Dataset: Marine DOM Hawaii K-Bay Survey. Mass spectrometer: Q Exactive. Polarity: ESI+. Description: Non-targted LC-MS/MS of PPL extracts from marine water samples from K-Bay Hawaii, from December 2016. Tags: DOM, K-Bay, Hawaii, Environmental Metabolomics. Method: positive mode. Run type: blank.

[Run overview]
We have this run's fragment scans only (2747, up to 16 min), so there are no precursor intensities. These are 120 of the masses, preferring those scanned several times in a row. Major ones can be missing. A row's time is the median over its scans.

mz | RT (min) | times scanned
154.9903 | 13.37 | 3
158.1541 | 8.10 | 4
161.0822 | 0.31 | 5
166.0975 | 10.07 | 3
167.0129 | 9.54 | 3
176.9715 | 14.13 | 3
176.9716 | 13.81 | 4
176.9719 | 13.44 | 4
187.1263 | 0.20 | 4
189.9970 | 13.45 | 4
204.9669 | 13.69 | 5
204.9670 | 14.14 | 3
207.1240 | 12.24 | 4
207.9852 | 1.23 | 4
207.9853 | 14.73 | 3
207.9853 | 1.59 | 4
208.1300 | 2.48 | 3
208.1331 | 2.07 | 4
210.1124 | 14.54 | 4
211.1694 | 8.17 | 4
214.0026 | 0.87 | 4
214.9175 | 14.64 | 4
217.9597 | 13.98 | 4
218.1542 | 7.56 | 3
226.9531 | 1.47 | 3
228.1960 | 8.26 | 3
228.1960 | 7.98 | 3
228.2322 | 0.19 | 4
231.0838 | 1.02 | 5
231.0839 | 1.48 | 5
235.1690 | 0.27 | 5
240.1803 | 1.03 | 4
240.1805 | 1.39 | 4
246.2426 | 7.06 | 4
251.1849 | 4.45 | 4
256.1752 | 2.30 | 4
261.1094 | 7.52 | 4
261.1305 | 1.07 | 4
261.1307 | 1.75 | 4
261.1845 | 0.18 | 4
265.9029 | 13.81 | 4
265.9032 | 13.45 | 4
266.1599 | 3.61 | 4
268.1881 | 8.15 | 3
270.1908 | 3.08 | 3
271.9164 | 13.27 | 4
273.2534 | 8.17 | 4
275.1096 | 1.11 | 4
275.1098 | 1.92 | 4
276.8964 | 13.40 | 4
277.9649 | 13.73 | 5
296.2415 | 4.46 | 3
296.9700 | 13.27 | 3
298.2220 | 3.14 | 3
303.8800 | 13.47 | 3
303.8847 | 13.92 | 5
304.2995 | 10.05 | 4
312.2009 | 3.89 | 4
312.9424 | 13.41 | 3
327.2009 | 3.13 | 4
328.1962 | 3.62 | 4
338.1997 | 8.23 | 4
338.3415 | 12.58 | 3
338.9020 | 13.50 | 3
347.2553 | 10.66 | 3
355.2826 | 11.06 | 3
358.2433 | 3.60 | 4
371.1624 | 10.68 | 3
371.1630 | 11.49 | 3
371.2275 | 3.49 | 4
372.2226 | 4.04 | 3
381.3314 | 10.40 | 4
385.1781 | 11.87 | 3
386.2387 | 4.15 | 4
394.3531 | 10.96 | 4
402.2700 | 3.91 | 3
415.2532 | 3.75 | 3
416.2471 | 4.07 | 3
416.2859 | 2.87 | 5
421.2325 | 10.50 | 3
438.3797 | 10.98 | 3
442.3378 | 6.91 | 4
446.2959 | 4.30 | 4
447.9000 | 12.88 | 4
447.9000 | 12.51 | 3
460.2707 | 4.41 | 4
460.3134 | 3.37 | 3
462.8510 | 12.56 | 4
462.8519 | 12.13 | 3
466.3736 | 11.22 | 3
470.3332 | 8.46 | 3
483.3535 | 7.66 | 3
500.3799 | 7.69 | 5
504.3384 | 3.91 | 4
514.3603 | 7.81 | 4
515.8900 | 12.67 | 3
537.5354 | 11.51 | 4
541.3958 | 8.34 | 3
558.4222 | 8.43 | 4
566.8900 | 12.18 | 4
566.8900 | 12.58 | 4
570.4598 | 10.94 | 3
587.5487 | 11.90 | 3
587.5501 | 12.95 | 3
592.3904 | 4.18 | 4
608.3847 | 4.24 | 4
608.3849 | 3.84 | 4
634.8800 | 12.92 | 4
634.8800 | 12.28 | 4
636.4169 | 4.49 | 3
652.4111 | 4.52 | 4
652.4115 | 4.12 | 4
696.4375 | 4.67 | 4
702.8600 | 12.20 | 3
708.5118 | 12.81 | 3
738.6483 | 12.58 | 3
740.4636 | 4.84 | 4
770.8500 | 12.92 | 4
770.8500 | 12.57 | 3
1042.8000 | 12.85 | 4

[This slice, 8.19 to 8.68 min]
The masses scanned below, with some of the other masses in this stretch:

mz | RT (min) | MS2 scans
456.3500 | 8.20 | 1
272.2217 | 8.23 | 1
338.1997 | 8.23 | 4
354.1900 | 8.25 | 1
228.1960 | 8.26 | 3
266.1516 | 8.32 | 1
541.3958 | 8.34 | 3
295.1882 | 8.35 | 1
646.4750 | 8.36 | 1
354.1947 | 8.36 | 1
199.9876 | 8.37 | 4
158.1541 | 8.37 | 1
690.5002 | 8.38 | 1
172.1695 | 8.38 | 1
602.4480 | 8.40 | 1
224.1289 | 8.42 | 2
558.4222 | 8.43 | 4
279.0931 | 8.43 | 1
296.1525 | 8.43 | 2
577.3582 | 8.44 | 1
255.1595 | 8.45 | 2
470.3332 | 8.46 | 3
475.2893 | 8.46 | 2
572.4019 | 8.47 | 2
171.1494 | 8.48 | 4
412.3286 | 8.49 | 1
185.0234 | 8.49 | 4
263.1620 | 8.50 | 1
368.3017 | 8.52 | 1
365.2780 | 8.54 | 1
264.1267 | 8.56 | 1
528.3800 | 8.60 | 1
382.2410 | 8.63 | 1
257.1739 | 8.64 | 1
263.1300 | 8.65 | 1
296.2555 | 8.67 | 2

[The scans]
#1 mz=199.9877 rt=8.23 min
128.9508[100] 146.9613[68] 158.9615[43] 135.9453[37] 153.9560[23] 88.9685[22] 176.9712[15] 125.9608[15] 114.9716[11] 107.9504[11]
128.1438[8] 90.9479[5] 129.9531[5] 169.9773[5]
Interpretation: Likely inorganic or metal-containing ion.

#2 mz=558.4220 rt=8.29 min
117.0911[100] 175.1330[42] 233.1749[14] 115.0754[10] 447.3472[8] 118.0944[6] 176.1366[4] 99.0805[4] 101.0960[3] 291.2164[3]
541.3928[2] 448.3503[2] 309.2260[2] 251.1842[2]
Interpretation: Tentatively PPG (9), CC(O)COC(C)COC(C)COC(C)COC(C)COC(C)COC(C)COC(C)COC(C)CO (C27H56O10, [M+NH4]+). Likely class: Organooxygen compounds.
Peak formulas, by exact mass:
  233.1749 = C12H25O4+
  175.1330 = C9H19O3+
  117.0911 = C6H13O2+
  115.0754 = C6H11O2+
Possible structures for C27H56O10 [M+NH4]+ (probability):
  0.67 PPG (9), CC(O)COC(C)COC(C)COC(C)COC(C)COC(C)COC(C)COC(C)COC(C)CO
  0.33 none of these

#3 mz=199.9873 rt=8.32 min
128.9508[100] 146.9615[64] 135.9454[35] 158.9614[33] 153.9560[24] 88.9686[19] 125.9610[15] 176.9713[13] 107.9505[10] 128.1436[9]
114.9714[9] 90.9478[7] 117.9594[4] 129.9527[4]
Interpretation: Likely inorganic or metal-containing ion.

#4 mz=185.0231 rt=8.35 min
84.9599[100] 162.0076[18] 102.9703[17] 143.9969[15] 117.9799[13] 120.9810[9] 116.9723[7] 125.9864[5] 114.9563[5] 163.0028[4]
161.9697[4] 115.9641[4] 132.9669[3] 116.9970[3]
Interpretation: Likely calcium adduct ion: CaC5H9N2O3+.

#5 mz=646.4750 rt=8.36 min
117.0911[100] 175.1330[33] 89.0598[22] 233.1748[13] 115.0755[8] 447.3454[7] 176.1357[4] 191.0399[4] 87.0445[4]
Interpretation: Low-mass fragments fit 117.0911 C6H13O2+, 115.0755 C6H11O2+, 89.0598 C4H9O2+. Commonly read as 89.0598 (polyethylene glycol unit), though other structures fit.

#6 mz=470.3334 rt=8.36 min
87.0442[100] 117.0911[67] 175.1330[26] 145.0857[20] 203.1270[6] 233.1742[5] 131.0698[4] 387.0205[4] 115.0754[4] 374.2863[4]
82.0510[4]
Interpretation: Ion C22H48NO9+, likely [M+NH4]+ of C22H44O9; structure open.
Peak formulas, by exact mass:
  233.1742 = C12H25O4+
  203.1270 = C10H19O4+
  175.1330 = C9H19O3+
  145.0857 = C7H13O3+
  131.0698 = C6H11O3+
  117.0911 = C6H13O2+
  115.0754 = C6H11O2+
  87.0442 = C4H7O2+

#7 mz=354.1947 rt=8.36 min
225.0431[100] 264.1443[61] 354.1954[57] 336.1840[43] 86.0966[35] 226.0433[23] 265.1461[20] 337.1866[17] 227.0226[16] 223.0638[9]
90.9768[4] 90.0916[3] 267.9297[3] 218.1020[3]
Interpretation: Neutral losses: H2O to 336.1840. Low-mass fragments fit 86.0966 C5H12N+. Commonly read as 86.0966 (leucine or isoleucine immonium), though other structures fit.

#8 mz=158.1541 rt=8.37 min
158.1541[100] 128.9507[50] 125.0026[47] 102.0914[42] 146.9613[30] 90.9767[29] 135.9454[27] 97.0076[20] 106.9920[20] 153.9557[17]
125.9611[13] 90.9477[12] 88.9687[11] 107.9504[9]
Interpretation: Tentative composition C9H20NO+. Some main peaks are unassigned, so the spectrum may be mixed.

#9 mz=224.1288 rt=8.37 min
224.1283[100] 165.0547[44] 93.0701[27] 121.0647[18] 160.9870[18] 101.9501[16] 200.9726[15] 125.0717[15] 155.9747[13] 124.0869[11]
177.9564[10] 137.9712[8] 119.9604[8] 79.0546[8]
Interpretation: Composition C12H18NO3+; not identified further.

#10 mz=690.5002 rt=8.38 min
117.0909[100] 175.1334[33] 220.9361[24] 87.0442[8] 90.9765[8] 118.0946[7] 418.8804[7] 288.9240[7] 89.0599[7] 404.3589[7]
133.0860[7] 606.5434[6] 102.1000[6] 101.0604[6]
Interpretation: Tentative composition C33H72NO13+.
Peak formulas, by exact mass:
  175.1334 = C9H19O3+
  133.0860 = C6H13O3+
  117.0909 = C6H13O2+
  101.0604 = C5H9O2+
  89.0599 = C4H9O2+
  87.0442 = C4H7O2+
Possible structures for C33H68O13 [M+NH4]+ (probability):
  0.06 CCCCCCCCCOCCOCCOCCOCCOCCOCCOCCOCCOCCOCCOCCOCCO
  0.04 CCCCCCCOCCOCCOCCOCCOCCOCCOCCOCCOCCOCCOCCOCCOCC
  0.90 none of these

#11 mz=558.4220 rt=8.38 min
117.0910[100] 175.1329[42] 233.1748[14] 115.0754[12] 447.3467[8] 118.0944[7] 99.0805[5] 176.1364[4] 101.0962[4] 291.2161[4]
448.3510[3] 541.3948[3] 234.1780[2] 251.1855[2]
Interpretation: Tentatively PPG (9), CC(O)COC(C)COC(C)COC(C)COC(C)COC(C)COC(C)COC(C)COC(C)CO (C27H56O10, [M+NH4]+). Likely class: Organooxygen compounds.
Peak formulas, by exact mass:
  233.1748 = C12H25O4+
  175.1329 = C9H19O3+
  117.0910 = C6H13O2+
  115.0754 = C6H11O2+
  101.0962 = C6H13O+
  99.0805 = C6H11O+
Possible structures for C27H56O10 [M+NH4]+ (probability):
  0.67 PPG (9), CC(O)COC(C)COC(C)COC(C)COC(C)COC(C)COC(C)COC(C)COC(C)CO
  0.33 none of these

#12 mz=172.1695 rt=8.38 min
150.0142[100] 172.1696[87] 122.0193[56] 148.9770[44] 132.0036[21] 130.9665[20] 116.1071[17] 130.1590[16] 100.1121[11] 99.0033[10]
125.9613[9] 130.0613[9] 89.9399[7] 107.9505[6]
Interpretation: Tentative composition C10H22NO+. Some main peaks are unassigned, so the spectrum may be mixed.

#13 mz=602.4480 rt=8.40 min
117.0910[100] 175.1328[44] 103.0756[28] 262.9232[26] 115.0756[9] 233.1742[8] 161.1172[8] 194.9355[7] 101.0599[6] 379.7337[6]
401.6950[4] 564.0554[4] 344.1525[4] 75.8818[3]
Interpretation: Ion C29H64NO11+, likely [M+NH4]+ of C29H60O11; structure open.
Peak formulas, by exact mass:
  233.1742 = C12H25O4+
  175.1328 = C9H19O3+
  161.1172 = C8H17O3+
  117.0910 = C6H13O2+
  115.0756 = C6H11O2+
  103.0756 = C5H11O2+
  101.0599 = C5H9O2+
Possible structures for C29H60O11 [M+NH4]+ (probability):
  0.13 CC(O)COC(C)COC(C)COC(C)COC(C)COC(C)COC(C)COC(C)COC(C)COCCO (in silico)
  0.07 CC(CO)OCC(C)OCC(C)OCC(C)OCC(C)OCC(C)OCC(C)OCC(C)OCC(C)OCCO (in silico)
  0.06 CCOCC(O)COC(C)COC(C)COC(C)COC(C)COC(C)COC(C)COC(C)COC(C)CO
  0.74 none of these

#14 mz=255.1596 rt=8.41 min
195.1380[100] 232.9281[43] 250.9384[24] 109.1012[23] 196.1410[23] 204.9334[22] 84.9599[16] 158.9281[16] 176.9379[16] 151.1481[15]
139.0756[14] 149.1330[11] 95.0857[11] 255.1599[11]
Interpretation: Ion C14H23O4+, likely [M+H]+ of C14H22O4; structure open.
Peak formulas, by exact mass:
  255.1599 = precursor
  195.1380 = C12H19O2+ (loss of C2H4O2)
  151.1481 = C11H19+ (loss of C3H4O4)
  149.1330 = C11H17+ (loss of C3H6O4)
  139.0756 = C8H11O2+ (loss of C6H12O2)
  109.1012 = C8H13+ (loss of C6H10O4)
  95.0857 = C7H11+ (loss of C7H12O4)

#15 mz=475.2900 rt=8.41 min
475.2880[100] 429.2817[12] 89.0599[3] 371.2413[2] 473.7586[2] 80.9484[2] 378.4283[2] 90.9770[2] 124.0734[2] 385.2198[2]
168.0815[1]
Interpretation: Appears at about the same time as scan 6, and the two masses fit one molecule, C22H44O9, as [M+NH4]+ there and [M+Na]+ here. From this scan alone: Low-mass fragments fit 168.0815 C12H10N+, 89.0599 C4H9O2+. Commonly read as 89.0599 (polyethylene glycol unit), though other structures fit.

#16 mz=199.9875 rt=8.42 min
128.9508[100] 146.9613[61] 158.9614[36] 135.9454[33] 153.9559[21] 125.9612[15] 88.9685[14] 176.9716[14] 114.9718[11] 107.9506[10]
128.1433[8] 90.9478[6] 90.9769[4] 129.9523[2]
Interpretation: Likely inorganic or metal-containing ion.

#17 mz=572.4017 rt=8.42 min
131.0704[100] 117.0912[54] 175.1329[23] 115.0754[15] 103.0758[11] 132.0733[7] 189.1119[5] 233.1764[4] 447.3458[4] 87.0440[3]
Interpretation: Ion C27H58NO11+, likely [M+NH4]+ of C27H54O11; structure open. Likely class: Organooxygen compounds.
Peak formulas, by exact mass:
  189.1119 = C9H17O4+
  175.1329 = C9H19O3+
  131.0704 = C6H11O3+
  117.0912 = C6H13O2+
  115.0754 = C6H11O2+
  103.0758 = C5H11O2+
Possible structures for C27H54O11 [M+NH4]+ (probability):
  0.21 CC(O)COC(C)COC(C)COC(C)COC(C)COC(C)COC(C)COC(C)COC(C)C(=O)O (in silico)
  0.06 CC(O)COC(C)COC(C)COC(C)C(=O)OC(C)COC(C)COC(C)COC(C)COC(C)CO
  0.04 CC(O)COC(C)COC(C)COC(C)COC(C)COC(C)COC(C)COC(C)COCCC(=O)O
  0.69 none of these

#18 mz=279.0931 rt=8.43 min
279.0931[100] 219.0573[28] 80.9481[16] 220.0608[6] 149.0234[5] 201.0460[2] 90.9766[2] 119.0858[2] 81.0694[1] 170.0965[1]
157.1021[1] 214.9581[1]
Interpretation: Composition C18H16OP+; not identified further.

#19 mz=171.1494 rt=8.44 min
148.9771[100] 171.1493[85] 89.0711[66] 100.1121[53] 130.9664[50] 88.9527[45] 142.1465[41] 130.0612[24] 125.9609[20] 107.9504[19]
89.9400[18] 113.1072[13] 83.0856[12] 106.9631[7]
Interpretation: Ion C9H19N2O+, likely [M+H]+ of C9H18N2O; structure open. Some main peaks are unassigned, so the spectrum may be mixed.

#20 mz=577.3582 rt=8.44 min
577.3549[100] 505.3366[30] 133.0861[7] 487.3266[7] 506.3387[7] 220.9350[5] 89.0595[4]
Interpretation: Appears at about the same time as scan 17, and the two masses fit one molecule, C27H54O11, as [M+NH4]+ there and [M+Na]+ here. So this ion is probably C27H54NaO11+.
Peak formulas, by exact mass:
  577.3549 = precursor
  133.0861 = C6H13O3+
  89.0595 = C4H9O2+

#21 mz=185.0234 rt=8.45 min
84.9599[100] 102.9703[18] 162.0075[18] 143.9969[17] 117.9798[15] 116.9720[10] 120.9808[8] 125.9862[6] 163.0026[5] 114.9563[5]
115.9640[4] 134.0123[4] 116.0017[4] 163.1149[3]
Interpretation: Likely calcium adduct ion: CaC5H9N2O3+.

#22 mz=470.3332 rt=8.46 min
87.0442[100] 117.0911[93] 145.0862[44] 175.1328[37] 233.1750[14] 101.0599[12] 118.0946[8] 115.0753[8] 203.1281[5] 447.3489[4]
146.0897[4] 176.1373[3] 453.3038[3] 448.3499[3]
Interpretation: Ion C22H48NO9+, likely [M+NH4]+ of C22H44O9; structure open.
Peak formulas, by exact mass:
  233.1750 = C12H25O4+
  203.1281 = C10H19O4+
  175.1328 = C9H19O3+
  145.0862 = C7H13O3+
  117.0911 = C6H13O2+
  115.0753 = C6H11O2+
  101.0599 = C5H9O2+
  87.0442 = C4H7O2+

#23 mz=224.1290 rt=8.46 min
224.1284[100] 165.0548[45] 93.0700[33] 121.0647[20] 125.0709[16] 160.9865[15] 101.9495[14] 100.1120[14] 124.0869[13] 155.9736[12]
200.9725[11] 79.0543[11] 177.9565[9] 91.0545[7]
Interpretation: Composition C12H18NO3+; not identified further.
Peak formulas, by exact mass:
  224.1284 = precursor
  165.0548 = C9H9O3+ (loss of C3H9N)
  121.0647 = C8H9O+ (loss of C4H9NO2)
  100.1120 = C6H14N+ (loss of C6H4O3)
  93.0700 = C7H9+ (loss of C5H9NO3)
  91.0545 = C7H7+ (loss of C5H11NO3)
  79.0543 = C6H7+ (loss of C6H11NO3)

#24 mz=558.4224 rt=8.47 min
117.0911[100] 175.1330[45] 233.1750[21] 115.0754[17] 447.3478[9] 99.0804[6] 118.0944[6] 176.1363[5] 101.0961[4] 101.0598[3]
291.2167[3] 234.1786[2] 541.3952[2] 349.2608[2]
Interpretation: Tentatively PPG (9), CC(O)COC(C)COC(C)COC(C)COC(C)COC(C)COC(C)COC(C)COC(C)CO (C27H56O10, [M+NH4]+). Likely class: Organooxygen compounds.
Peak formulas, by exact mass:
  233.1750 = C12H25O4+
  175.1330 = C9H19O3+
  117.0911 = C6H13O2+
  115.0754 = C6H11O2+
  101.0961 = C6H13O+
  99.0804 = C6H11O+
Possible structures for C27H56O10 [M+NH4]+ (probability):
  0.67 PPG (9), CC(O)COC(C)COC(C)COC(C)COC(C)COC(C)COC(C)COC(C)COC(C)CO
  0.33 none of these

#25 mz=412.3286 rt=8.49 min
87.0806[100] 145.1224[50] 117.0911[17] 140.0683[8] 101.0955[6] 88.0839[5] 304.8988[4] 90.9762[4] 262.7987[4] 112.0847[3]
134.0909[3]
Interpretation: Ion C20H46NO7+, likely [M+NH4]+ of C20H42O7; structure open. Likely class: Organooxygen compounds.
Peak formulas, by exact mass:
  145.1224 = C8H17O2+
  117.0911 = C6H13O2+
  101.0955 = C6H13O+
  87.0806 = C5H11O+
Possible structures for C20H42O7 [M+NH4]+ (probability):
  0.37 CCOCC(C)OCC(C)OCC(C)OCC(C)OCC(C)OCC(C)O
  0.06 CCOC(C)COC(C)COC(C)COC(C)COC(C)COC(C)CO
  0.57 none of these

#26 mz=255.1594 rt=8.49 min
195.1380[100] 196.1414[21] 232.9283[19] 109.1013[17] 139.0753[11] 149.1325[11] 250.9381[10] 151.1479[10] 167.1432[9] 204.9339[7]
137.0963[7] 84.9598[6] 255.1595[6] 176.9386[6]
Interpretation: Ion C14H23O4+, likely [M+H]+ of C14H22O4; structure open.
Peak formulas, by exact mass:
  255.1595 = precursor
  195.1380 = C12H19O2+ (loss of C2H4O2)
  167.1432 = C11H19O+ (loss of C3H4O3)
  151.1479 = C11H19+ (loss of C3H4O4)
  149.1325 = C11H17+ (loss of C3H6O4)
  139.0753 = C8H11O2+ (loss of C6H12O2)
  137.0963 = C9H13O+ (loss of C5H10O3)
  109.1013 = C8H13+ (loss of C6H10O4)

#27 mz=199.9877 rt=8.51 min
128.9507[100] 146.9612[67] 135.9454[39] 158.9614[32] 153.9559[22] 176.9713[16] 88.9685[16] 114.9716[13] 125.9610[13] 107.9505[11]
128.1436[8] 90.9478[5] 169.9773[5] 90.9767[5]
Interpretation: Likely inorganic or metal-containing ion.

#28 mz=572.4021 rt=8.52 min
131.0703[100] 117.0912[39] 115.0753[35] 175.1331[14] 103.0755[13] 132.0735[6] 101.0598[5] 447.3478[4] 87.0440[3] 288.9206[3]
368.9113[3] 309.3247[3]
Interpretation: Ion C27H58NO11+, likely [M+NH4]+ of C27H54O11; structure open. Likely class: Organooxygen compounds.
Peak formulas, by exact mass:
  175.1331 = C9H19O3+
  131.0703 = C6H11O3+
  117.0912 = C6H13O2+
  115.0753 = C6H11O2+
  103.0755 = C5H11O2+
  101.0598 = C5H9O2+
Possible structures for C27H54O11 [M+NH4]+ (probability):
  0.21 CC(O)COC(C)COC(C)COC(C)COC(C)COC(C)COC(C)COC(C)COC(C)C(=O)O (in silico)
  0.06 CC(O)COC(C)COC(C)COC(C)C(=O)OC(C)COC(C)COC(C)COC(C)COC(C)CO
  0.04 CC(O)COC(C)COC(C)COC(C)COC(C)COC(C)COC(C)COC(C)COCCC(=O)O
  0.69 none of these

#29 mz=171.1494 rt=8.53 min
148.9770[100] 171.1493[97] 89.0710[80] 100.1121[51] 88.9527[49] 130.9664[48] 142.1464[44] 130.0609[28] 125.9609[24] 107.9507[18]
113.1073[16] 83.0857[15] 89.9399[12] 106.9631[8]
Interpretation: Ion C9H19N2O+, likely [M+H]+ of C9H18N2O; structure open.

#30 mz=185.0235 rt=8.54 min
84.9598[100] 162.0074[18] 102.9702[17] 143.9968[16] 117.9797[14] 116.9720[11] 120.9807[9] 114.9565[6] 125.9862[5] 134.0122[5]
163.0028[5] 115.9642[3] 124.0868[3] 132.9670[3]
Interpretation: Likely calcium adduct ion: CaC5H9N2O3+.

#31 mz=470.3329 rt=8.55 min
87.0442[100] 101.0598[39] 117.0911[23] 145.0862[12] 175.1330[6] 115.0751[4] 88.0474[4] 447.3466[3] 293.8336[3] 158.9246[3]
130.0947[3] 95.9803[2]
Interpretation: Ion C22H48NO9+, likely [M+NH4]+ of C22H44O9; structure open.
Peak formulas, by exact mass:
  175.1330 = C9H19O3+
  145.0862 = C7H13O3+
  117.0911 = C6H13O2+
  115.0751 = C6H11O2+
  101.0598 = C5H9O2+
  87.0442 = C4H7O2+

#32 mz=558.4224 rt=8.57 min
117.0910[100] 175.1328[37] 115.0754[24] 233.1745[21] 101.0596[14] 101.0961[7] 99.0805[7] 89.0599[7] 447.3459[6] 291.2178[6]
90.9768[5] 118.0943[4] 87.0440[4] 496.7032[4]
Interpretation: Tentatively PPG (9), CC(O)COC(C)COC(C)COC(C)COC(C)COC(C)COC(C)COC(C)COC(C)CO (C27H56O10, [M+NH4]+). Likely class: Organooxygen compounds.
Peak formulas, by exact mass:
  291.2178 = C15H31O5+
  233.1745 = C12H25O4+
  175.1328 = C9H19O3+
  117.0910 = C6H13O2+
  115.0754 = C6H11O2+
  101.0961 = C6H13O+
  101.0596 = C5H9O2+
  99.0805 = C6H11O+
  89.0599 = C4H9O2+
  87.0440 = C4H7O2+
Possible structures for C27H56O10 [M+NH4]+ (probability):
  0.66 PPG (9), CC(O)COC(C)COC(C)COC(C)COC(C)COC(C)COC(C)COC(C)COC(C)CO
  0.34 none of these

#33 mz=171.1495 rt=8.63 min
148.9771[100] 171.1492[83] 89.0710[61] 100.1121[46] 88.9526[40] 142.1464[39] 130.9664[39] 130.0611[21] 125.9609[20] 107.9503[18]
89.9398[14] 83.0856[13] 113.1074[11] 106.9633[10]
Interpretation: Ion C9H19N2O+, likely [M+H]+ of C9H18N2O; structure open.

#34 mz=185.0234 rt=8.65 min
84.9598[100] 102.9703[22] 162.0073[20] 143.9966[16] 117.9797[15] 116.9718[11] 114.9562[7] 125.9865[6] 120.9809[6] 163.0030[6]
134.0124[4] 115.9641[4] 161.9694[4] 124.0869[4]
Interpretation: Likely calcium adduct ion: CaC5H9N2O3+.

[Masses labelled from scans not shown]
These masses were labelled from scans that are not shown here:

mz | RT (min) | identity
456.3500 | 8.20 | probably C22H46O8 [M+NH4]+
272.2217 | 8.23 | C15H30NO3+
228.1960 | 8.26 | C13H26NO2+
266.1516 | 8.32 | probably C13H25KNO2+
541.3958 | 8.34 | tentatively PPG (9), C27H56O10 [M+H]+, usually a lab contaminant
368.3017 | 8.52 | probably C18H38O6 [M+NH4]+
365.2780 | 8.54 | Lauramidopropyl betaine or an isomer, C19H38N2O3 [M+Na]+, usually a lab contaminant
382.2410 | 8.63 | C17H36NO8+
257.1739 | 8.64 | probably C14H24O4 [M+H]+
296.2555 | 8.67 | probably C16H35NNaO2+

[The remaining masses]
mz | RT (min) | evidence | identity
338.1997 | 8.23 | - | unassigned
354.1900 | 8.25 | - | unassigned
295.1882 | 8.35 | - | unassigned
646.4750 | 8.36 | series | probably a PEG-type polymer or detergent, in a series with steps of C2H4O
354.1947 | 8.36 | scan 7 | unassigned
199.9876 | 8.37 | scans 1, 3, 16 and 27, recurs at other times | probably an inorganic or metal-containing ion (perhaps background, or a peak's tail)
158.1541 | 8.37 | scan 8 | tentatively C9H20NO+ (the spectrum may be mixed)
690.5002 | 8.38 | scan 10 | tentatively C33H72NO13+, in a PEG-type series, so probably a contaminant
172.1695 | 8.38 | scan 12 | tentatively C10H22NO+ (the spectrum may be mixed)
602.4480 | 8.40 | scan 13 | probably C29H60O11 [M+NH4]+, in a PEG-type series, so probably a contaminant
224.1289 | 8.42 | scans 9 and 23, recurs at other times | probably C12H18NO3+ (perhaps background, or a peak's tail)
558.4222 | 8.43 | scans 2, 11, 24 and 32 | tentatively PPG (9), C27H56O10 [M+NH4]+, usually a lab contaminant
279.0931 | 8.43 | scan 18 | probably C18H16OP+
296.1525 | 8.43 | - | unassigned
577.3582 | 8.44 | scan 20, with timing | probably [M+Na]+ of the molecule that gives 572.4019 (C27H54O11)
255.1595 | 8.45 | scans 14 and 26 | probably C14H22O4 [M+H]+
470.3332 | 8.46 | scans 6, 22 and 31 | probably C22H44O9 [M+NH4]+
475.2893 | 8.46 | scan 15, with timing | probably [M+Na]+ of the molecule that gives 470.3332 (C22H44O9)
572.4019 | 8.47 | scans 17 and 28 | probably C27H54O11 [M+NH4]+
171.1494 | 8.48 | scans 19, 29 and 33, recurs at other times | probably C9H18N2O [M+H]+ (the spectrum may be mixed) (perhaps background, or a peak's tail)
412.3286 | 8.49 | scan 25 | probably C20H42O7 [M+NH4]+
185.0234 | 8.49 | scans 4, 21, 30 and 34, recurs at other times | probably a calcium adduct ion (perhaps background, or a peak's tail)
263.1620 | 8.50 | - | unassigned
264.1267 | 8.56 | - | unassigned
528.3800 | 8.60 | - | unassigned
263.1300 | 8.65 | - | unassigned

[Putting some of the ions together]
- At 8.46 min, 2 masses probably come from one molecule, C22H44O9: 470.3332 [M+NH4]+ and 475.2893 [M+Na]+.
- At 8.47 min, 2 masses probably come from one molecule, C27H54O11: 572.4019 [M+NH4]+ and 577.3582 [M+Na]+.